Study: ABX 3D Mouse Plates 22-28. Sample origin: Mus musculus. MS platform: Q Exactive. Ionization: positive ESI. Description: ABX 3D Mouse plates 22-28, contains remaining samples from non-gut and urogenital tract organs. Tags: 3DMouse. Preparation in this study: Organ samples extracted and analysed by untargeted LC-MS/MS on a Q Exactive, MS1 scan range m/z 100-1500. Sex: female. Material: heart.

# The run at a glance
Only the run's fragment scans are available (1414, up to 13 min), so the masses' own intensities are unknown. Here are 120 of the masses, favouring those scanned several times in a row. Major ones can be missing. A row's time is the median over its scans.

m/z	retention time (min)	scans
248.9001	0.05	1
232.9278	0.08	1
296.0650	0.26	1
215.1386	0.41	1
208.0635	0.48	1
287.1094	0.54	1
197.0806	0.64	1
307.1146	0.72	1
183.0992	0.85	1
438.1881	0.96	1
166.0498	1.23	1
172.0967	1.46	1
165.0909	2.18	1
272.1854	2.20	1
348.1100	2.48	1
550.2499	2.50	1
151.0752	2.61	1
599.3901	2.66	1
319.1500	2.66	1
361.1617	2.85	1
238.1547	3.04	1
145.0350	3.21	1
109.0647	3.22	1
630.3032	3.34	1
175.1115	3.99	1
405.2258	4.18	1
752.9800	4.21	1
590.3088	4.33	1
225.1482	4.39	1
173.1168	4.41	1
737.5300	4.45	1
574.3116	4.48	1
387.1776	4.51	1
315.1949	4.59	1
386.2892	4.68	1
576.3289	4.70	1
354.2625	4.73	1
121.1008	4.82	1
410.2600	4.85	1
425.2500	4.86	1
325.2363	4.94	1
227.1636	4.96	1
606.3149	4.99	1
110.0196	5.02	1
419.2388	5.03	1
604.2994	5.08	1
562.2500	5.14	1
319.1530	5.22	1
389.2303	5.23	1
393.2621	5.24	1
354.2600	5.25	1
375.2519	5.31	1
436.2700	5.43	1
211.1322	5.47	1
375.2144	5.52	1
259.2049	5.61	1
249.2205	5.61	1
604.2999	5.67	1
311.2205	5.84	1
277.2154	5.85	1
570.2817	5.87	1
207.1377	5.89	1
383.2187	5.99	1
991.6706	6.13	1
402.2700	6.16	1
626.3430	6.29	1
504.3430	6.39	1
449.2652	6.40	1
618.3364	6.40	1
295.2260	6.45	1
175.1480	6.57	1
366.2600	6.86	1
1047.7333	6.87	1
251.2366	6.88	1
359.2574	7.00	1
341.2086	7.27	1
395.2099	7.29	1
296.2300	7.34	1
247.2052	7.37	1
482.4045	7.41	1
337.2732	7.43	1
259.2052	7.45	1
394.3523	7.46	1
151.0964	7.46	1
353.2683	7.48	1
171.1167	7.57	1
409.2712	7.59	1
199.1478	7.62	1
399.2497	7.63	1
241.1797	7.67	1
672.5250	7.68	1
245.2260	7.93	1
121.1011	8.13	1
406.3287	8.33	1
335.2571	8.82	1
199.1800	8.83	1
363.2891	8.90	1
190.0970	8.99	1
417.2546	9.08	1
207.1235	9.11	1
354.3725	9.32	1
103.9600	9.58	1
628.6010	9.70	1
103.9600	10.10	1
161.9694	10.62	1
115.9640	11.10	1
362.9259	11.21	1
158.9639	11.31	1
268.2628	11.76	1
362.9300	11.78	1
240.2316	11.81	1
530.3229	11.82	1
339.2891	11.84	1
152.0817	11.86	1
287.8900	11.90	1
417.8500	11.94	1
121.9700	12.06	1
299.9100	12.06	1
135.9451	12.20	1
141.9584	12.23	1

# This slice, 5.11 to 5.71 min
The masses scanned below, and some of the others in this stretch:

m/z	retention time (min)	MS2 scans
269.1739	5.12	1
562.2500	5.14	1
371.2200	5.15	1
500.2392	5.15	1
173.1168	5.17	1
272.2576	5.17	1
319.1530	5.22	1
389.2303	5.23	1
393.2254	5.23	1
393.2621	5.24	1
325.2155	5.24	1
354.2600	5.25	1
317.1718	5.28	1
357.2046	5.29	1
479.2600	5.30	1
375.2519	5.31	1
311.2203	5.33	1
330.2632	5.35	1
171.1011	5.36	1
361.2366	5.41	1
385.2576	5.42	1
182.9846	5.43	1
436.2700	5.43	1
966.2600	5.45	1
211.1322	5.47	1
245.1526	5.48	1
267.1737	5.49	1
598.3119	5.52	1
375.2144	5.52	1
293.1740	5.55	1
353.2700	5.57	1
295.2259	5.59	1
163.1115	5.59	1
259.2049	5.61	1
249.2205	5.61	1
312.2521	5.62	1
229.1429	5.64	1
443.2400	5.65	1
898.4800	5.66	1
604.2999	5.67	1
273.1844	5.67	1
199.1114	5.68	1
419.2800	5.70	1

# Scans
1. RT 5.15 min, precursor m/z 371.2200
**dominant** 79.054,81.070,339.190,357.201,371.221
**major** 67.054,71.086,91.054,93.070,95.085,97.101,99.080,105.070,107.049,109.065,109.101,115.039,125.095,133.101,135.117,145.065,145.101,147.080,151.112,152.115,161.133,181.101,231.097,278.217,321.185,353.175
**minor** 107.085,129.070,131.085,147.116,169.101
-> Best ion formula, uncertain: C21H32NaO4+. This ion alone may not settle the call. Confidence 0.85.
Fragment ions: 67.054 = C5H7+; 71.086 = C5H11+; 79.054 = C6H7+; 81.070 = C6H9+; 91.054 = C7H7+; 93.070 = C7H9+; 95.085 = C7H11+; 97.101 = C7H13+; 99.080 = C6H11O+; 105.070 = C8H9+; 107.049 = C7H7O+; 107.085 = C8H11+; 109.065 = C7H9O+; 109.101 = C8H13+; 115.039 = C5H7O3+; 125.095 = C8H13O+; 129.070 = C10H9+; 131.085 = C10H11+; 133.101 = C10H13+; 135.117 = C10H15+; 145.065 = C10H9O+; 145.101 = C11H13+; 147.080 = C10H11O+; 147.116 = C11H15+; 151.112 = C10H15O+; 161.133 = C12H17+; 169.101 = C13H13+; 181.101 = C14H13+; 371.221 = precursor

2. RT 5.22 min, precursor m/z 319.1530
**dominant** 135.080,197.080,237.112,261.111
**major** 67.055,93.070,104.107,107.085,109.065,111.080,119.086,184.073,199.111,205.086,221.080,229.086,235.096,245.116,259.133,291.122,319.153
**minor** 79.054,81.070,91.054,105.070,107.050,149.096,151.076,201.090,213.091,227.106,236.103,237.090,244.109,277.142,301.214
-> Ion C18H23O5+; neutral C18H22O5, RDBE 8; structure open.
Fragment ions: 67.055 = C5H7+; 79.054 = C6H7+; 81.070 = C6H9+; 91.054 = C7H7+; 93.070 = C7H9+; 105.070 = C8H9+; 107.050 = C7H7O+; 107.085 = C8H11+; 109.065 = C7H9O+; 111.080 = C7H11O+; 119.086 = C9H11+; 135.080 = C9H11O+; 149.096 = C10H13O+; 151.076 = C9H11O2+; 197.080 = C10H13O4+; 199.111 = C14H15O+; 201.090 = C13H13O2+; 205.086 = C12H13O3+; 213.091 = C14H13O2+; 221.080 = C12H13O4+; 227.106 = C15H15O2+; 229.086 = C14H13O3+; 235.096 = C13H15O4+; 237.090 = C16H13O2+; 237.112 = C13H17O4+; 245.116 = C15H17O3+; 259.133 = C16H19O3+; 261.111 = C15H17O4+; 291.122 = C16H19O5+; 319.153 = precursor

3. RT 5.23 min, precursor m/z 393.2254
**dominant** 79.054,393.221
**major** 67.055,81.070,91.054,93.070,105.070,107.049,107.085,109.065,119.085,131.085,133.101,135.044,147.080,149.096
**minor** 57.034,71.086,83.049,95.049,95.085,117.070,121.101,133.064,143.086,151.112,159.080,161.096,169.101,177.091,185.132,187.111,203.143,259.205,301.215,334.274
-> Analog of Enmein, 13-deoxy-19-hydroxy-, (19R)- (C=C1C(=O)C23C(=O)OC4CCC(C)(C)C5C(O)OCC45C2CCC1C3O); mass difference +30.0470, +C2H6. Ion C22H33O6+, neutral C22H32O6. The link is tentative.
Fragment ions: 67.055 = C5H7+; 79.054 = C6H7+; 81.070 = C6H9+; 91.054 = C7H7+; 93.070 = C7H9+; 95.049 = C6H7O+; 95.085 = C7H11+; 105.070 = C8H9+; 107.049 = C7H7O+; 107.085 = C8H11+; 117.070 = C9H9+; 119.085 = C9H11+; 121.101 = C9H13+; 131.085 = C10H11+; 133.064 = C9H9O+; 133.101 = C10H13+; 135.044 = C8H7O2+; 143.086 = C11H11+; 151.112 = C10H15O+; 169.101 = C13H13+; 185.132 = C14H17+

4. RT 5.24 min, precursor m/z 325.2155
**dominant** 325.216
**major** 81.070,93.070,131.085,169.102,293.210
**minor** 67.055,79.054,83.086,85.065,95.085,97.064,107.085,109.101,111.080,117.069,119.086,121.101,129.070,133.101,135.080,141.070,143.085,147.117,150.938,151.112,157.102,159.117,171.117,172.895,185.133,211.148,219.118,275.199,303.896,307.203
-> Ion formula C22H29O2+; adduct and structure open. Confidence 0.99.
Fragment ions: 67.055 = C5H7+; 79.054 = C6H7+; 81.070 = C6H9+; 83.086 = C6H11+; 85.065 = C5H9O+; 93.070 = C7H9+; 95.085 = C7H11+; 97.064 = C6H9O+; 107.085 = C8H11+; 109.101 = C8H13+; 111.080 = C7H11O+; 117.069 = C9H9+; 119.086 = C9H11+; 121.101 = C9H13+; 129.070 = C10H9+; 131.085 = C10H11+; 133.101 = C10H13+; 135.080 = C9H11O+; 141.070 = C11H9+; 143.085 = C11H11+; 147.117 = C11H15+; 151.112 = C10H15O+; 157.102 = C12H13+; 159.117 = C12H15+; 169.102 = C13H13+; 171.117 = C13H15+; 185.133 = C14H17+; 211.148 = C16H19+; 325.216 = precursor

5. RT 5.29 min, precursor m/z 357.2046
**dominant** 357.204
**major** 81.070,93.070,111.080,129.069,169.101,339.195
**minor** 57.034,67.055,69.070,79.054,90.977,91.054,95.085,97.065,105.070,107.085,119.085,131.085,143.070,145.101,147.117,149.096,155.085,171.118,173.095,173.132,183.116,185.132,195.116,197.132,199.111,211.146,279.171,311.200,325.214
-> Ion formula C22H29O4+; adduct and structure open. Confidence 1.00.
Fragment ions: 57.034 = C3H5O+; 67.055 = C5H7+; 69.070 = C5H9+; 79.054 = C6H7+; 81.070 = C6H9+; 91.054 = C7H7+; 93.070 = C7H9+; 95.085 = C7H11+; 97.065 = C6H9O+; 105.070 = C8H9+; 107.085 = C8H11+; 111.080 = C7H11O+; 119.085 = C9H11+; 129.069 = C10H9+; 131.085 = C10H11+; 143.070 = C7H11O3+; 145.101 = C11H13+; 147.117 = C11H15+; 149.096 = C10H13O+; 155.085 = C12H11+; 169.101 = C13H13+; 171.118 = C13H15+; 173.095 = C12H13O+; 173.132 = C13H17+; 183.116 = C14H15+; 185.132 = C14H17+; 195.116 = C15H15+; 197.132 = C15H17+; 199.111 = C14H15O+; 311.200 = C21H27O2+; 339.195 = C22H27O3+; 357.204 = precursor

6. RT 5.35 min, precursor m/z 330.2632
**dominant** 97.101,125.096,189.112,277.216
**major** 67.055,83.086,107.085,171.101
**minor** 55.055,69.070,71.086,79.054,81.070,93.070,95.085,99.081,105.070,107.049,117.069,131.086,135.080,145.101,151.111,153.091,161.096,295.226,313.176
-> Ion formula C18H36NO4+; adduct and structure open. Confidence 1.00. Class: Fatty Acyls.
Fragment ions: 55.055 = C4H7+; 67.055 = C5H7+; 69.070 = C5H9+; 71.086 = C5H11+; 79.054 = C6H7+; 81.070 = C6H9+; 83.086 = C6H11+; 93.070 = C7H9+; 95.085 = C7H11+; 97.101 = C7H13+; 99.081 = C6H11O+; 105.070 = C8H9+; 107.049 = C7H7O+; 107.085 = C8H11+; 117.069 = C9H9+; 125.096 = C8H13O+; 131.086 = C10H11+; 135.080 = C9H11O+; 145.101 = C11H13+; 151.111 = C10H15O+; 153.091 = C9H13O2+; 161.096 = C11H13O+; 171.101 = C9H15O3+; 189.112 = C9H17O4+; 277.216 = C18H29O2+; 295.226 = C18H31O3+

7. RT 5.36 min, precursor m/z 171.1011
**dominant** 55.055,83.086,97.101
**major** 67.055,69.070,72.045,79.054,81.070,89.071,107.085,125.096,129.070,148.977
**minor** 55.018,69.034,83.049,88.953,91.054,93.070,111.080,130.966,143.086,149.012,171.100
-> Ion formula C9H15O3+; adduct and structure open. Confidence 1.00. Class: Lactones.
Fragment ions: 55.018 = C3H3O+; 55.055 = C4H7+; 67.055 = C5H7+; 69.034 = C4H5O+; 69.070 = C5H9+; 79.054 = C6H7+; 81.070 = C6H9+; 83.049 = C5H7O+; 83.086 = C6H11+; 91.054 = C7H7+; 93.070 = C7H9+; 97.101 = C7H13+; 107.085 = C8H11+; 111.080 = C7H11O+; 125.096 = C8H13O+; 171.100 = precursor

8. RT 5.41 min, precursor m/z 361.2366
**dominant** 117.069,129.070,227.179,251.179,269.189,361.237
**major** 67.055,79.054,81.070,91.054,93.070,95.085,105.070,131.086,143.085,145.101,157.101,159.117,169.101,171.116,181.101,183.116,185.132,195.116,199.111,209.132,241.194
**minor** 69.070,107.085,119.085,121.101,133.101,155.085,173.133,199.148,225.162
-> Ion formula C22H33O4+; adduct and structure open. Confidence 1.00.
Fragment ions: 67.055 = C5H7+; 69.070 = C5H9+; 79.054 = C6H7+; 81.070 = C6H9+; 91.054 = C7H7+; 93.070 = C7H9+; 95.085 = C7H11+; 105.070 = C8H9+; 107.085 = C8H11+; 117.069 = C9H9+; 119.085 = C9H11+; 121.101 = C9H13+; 129.070 = C10H9+; 131.086 = C10H11+; 133.101 = C10H13+; 143.085 = C11H11+; 145.101 = C11H13+; 155.085 = C12H11+; 157.101 = C12H13+; 159.117 = C12H15+; 169.101 = C13H13+; 171.116 = C13H15+; 173.133 = C13H17+; 181.101 = C14H13+; 183.116 = C14H15+; 185.132 = C14H17+; 195.116 = C15H15+; 199.111 = C14H15O+; 199.148 = C15H19+; 227.179 = C17H23+; 251.179 = C19H23+; 269.189 = C19H25O+; 361.237 = precursor

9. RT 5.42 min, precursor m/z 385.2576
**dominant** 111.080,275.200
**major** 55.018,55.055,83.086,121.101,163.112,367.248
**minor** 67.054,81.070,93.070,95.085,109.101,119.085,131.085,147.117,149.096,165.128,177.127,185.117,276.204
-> Ion C21H37O6+, likely [M+H]+ of C21H36O6; structure open. Confidence 0.77.
Fragment ions: 55.018 = C3H3O+; 55.055 = C4H7+; 67.054 = C5H7+; 81.070 = C6H9+; 83.086 = C6H11+; 93.070 = C7H9+; 95.085 = C7H11+; 109.101 = C8H13+; 111.080 = C7H11O+; 119.085 = C9H11+; 121.101 = C9H13+; 131.085 = C10H11+; 147.117 = C11H15+; 149.096 = C10H13O+; 163.112 = C11H15O+; 165.128 = C11H17O+; 177.127 = C12H17O+; 185.117 = C10H17O3+; 275.200 = C18H27O2+; 367.248 = C21H35O5+

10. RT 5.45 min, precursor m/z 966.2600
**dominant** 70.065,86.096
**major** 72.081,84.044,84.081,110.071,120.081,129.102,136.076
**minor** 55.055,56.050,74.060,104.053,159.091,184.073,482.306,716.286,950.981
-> Fragments with one fitting formula: 136.076 C8H10NO+, 129.102 C6H13N2O+, 120.081 C8H10N+, 110.071 C5H8N3+, 86.096 C5H12N+, 84.081 C5H10N+, 84.044 C4H6NO+, 72.081 C4H10N+, 70.065 C4H8N+, 56.050 C3H6N+, 55.055 C4H7+.

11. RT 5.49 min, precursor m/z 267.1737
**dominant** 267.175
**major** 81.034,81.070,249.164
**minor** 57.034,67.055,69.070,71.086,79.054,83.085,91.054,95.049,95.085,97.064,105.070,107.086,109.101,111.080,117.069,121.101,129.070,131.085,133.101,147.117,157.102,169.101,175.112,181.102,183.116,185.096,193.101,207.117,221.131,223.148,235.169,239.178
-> Ion formula C19H23O+; adduct and structure open. Confidence 0.99.
Fragment ions: 57.034 = C3H5O+; 67.055 = C5H7+; 69.070 = C5H9+; 71.086 = C5H11+; 79.054 = C6H7+; 81.034 = C5H5O+; 81.070 = C6H9+; 83.085 = C6H11+; 91.054 = C7H7+; 95.049 = C6H7O+; 95.085 = C7H11+; 97.064 = C6H9O+; 105.070 = C8H9+; 107.086 = C8H11+; 109.101 = C8H13+; 111.080 = C7H11O+; 117.069 = C9H9+; 121.101 = C9H13+; 129.070 = C10H9+; 131.085 = C10H11+; 133.101 = C10H13+; 147.117 = C11H15+; 157.102 = C12H13+; 169.101 = C13H13+; 175.112 = C12H15O+; 181.102 = C14H13+; 183.116 = C14H15+; 185.096 = C13H13O+; 193.101 = C15H13+; 207.117 = C16H15+; 223.148 = C17H19+; 249.164 = C19H21+; 267.175 = precursor

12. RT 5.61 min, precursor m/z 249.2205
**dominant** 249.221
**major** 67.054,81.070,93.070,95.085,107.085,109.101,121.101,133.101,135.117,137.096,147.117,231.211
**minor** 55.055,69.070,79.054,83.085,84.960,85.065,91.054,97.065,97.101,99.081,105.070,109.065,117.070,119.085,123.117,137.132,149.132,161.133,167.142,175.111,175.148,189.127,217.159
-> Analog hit: FA 16:1 | [M+H-H2O]+ | delta +12.0000 | +C. That gives C17H29O+. The formula is firmer than the structure.
Fragment ions: 55.055 = C4H7+; 67.054 = C5H7+; 69.070 = C5H9+; 79.054 = C6H7+; 81.070 = C6H9+; 83.085 = C6H11+; 85.065 = C5H9O+; 91.054 = C7H7+; 93.070 = C7H9+; 95.085 = C7H11+; 97.065 = C6H9O+; 97.101 = C7H13+; 99.081 = C6H11O+; 105.070 = C8H9+; 107.085 = C8H11+; 109.065 = C7H9O+; 109.101 = C8H13+; 119.085 = C9H11+; 121.101 = C9H13+; 123.117 = C9H15+; 133.101 = C10H13+; 135.117 = C10H15+; 137.096 = C9H13O+; 137.132 = C10H17+; 147.117 = C11H15+; 149.132 = C11H17+; 161.133 = C12H17+; 175.148 = C13H19+; 231.211 = C17H27+; 249.221 = precursor

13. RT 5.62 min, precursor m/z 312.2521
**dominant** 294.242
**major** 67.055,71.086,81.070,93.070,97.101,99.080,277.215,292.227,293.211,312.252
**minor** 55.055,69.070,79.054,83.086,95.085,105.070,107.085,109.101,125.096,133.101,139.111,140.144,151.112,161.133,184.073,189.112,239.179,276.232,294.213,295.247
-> Ion C18H34NO3+, likely [M+H]+ of C18H33NO3; structure open. Confidence 0.71.
Fragment ions: 55.055 = C4H7+; 67.055 = C5H7+; 69.070 = C5H9+; 71.086 = C5H11+; 79.054 = C6H7+; 81.070 = C6H9+; 83.086 = C6H11+; 93.070 = C7H9+; 95.085 = C7H11+; 97.101 = C7H13+; 99.080 = C6H11O+; 105.070 = C8H9+; 107.085 = C8H11+; 109.101 = C8H13+; 125.096 = C8H13O+; 133.101 = C10H13+; 139.111 = C9H15O+; 140.144 = C9H18N+; 151.112 = C10H15O+; 161.133 = C12H17+; 276.232 = C18H30NO+; 277.215 = C18H29O2+; 294.242 = C18H32NO2+; 312.252 = precursor

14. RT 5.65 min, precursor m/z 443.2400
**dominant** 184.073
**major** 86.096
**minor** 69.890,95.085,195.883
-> Fragments with one fitting formula: 95.085 C7H11+, 86.096 C5H12N+.

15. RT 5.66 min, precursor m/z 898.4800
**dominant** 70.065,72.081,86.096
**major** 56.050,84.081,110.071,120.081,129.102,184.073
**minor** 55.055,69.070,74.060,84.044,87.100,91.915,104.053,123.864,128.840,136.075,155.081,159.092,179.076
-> Fragments with one fitting formula: 159.092 C10H11N2+, 155.081 C7H11N2O2+, 136.075 C8H10NO+, 129.102 C6H13N2O+, 120.081 C8H10N+, 110.071 C5H8N3+, 86.096 C5H12N+, 84.081 C5H10N+, 84.044 C4H6NO+, 74.060 C3H8NO+, 72.081 C4H10N+, 70.065 C4H8N+, 56.050 C3H6N+.

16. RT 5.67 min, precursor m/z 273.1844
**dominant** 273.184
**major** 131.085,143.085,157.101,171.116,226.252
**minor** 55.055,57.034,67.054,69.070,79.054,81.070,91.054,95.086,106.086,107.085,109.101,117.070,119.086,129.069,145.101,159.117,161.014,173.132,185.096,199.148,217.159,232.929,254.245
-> Ion formula C18H25O2+; adduct and structure open. Confidence 0.99.
Fragment ions: 55.055 = C4H7+; 57.034 = C3H5O+; 67.054 = C5H7+; 69.070 = C5H9+; 79.054 = C6H7+; 81.070 = C6H9+; 91.054 = C7H7+; 95.086 = C7H11+; 107.085 = C8H11+; 109.101 = C8H13+; 117.070 = C9H9+; 119.086 = C9H11+; 129.069 = C10H9+; 131.085 = C10H11+; 143.085 = C11H11+; 145.101 = C11H13+; 157.101 = C12H13+; 159.117 = C12H15+; 171.116 = C13H15+; 173.132 = C13H17+; 185.096 = C13H13O+; 199.148 = C15H19+; 217.159 = C15H21O+; 273.184 = precursor

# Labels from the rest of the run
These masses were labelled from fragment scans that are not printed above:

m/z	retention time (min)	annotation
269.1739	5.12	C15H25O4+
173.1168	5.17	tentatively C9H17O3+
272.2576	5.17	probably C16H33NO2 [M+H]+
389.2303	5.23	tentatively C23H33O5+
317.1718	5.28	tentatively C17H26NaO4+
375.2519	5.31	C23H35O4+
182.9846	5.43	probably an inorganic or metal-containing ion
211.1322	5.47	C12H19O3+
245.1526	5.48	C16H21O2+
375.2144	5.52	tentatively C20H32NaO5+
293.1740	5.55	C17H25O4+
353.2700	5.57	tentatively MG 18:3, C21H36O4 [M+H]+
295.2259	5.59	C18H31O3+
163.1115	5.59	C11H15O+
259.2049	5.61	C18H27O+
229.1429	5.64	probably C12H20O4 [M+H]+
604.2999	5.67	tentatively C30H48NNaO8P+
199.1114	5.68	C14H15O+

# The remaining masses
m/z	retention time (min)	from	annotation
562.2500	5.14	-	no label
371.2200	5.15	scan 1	tentatively C21H32NaO4+
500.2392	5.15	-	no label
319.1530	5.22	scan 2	C18H23O5+
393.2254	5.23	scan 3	C22H33O6+
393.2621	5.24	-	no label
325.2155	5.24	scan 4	C22H29O2+
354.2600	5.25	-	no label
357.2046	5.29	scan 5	C22H29O4+
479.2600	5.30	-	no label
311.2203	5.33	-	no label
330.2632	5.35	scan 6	C18H36NO4+
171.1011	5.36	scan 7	C9H15O3+
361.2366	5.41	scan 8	C22H33O4+
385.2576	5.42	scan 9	probably C21H36O6 [M+H]+
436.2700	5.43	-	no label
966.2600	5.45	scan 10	no label
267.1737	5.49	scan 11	C19H23O+
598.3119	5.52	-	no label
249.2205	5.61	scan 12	C17H29O+
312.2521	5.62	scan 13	probably C18H33NO3 [M+H]+
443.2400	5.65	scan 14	no label
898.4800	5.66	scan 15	no label
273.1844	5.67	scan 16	C18H25O2+
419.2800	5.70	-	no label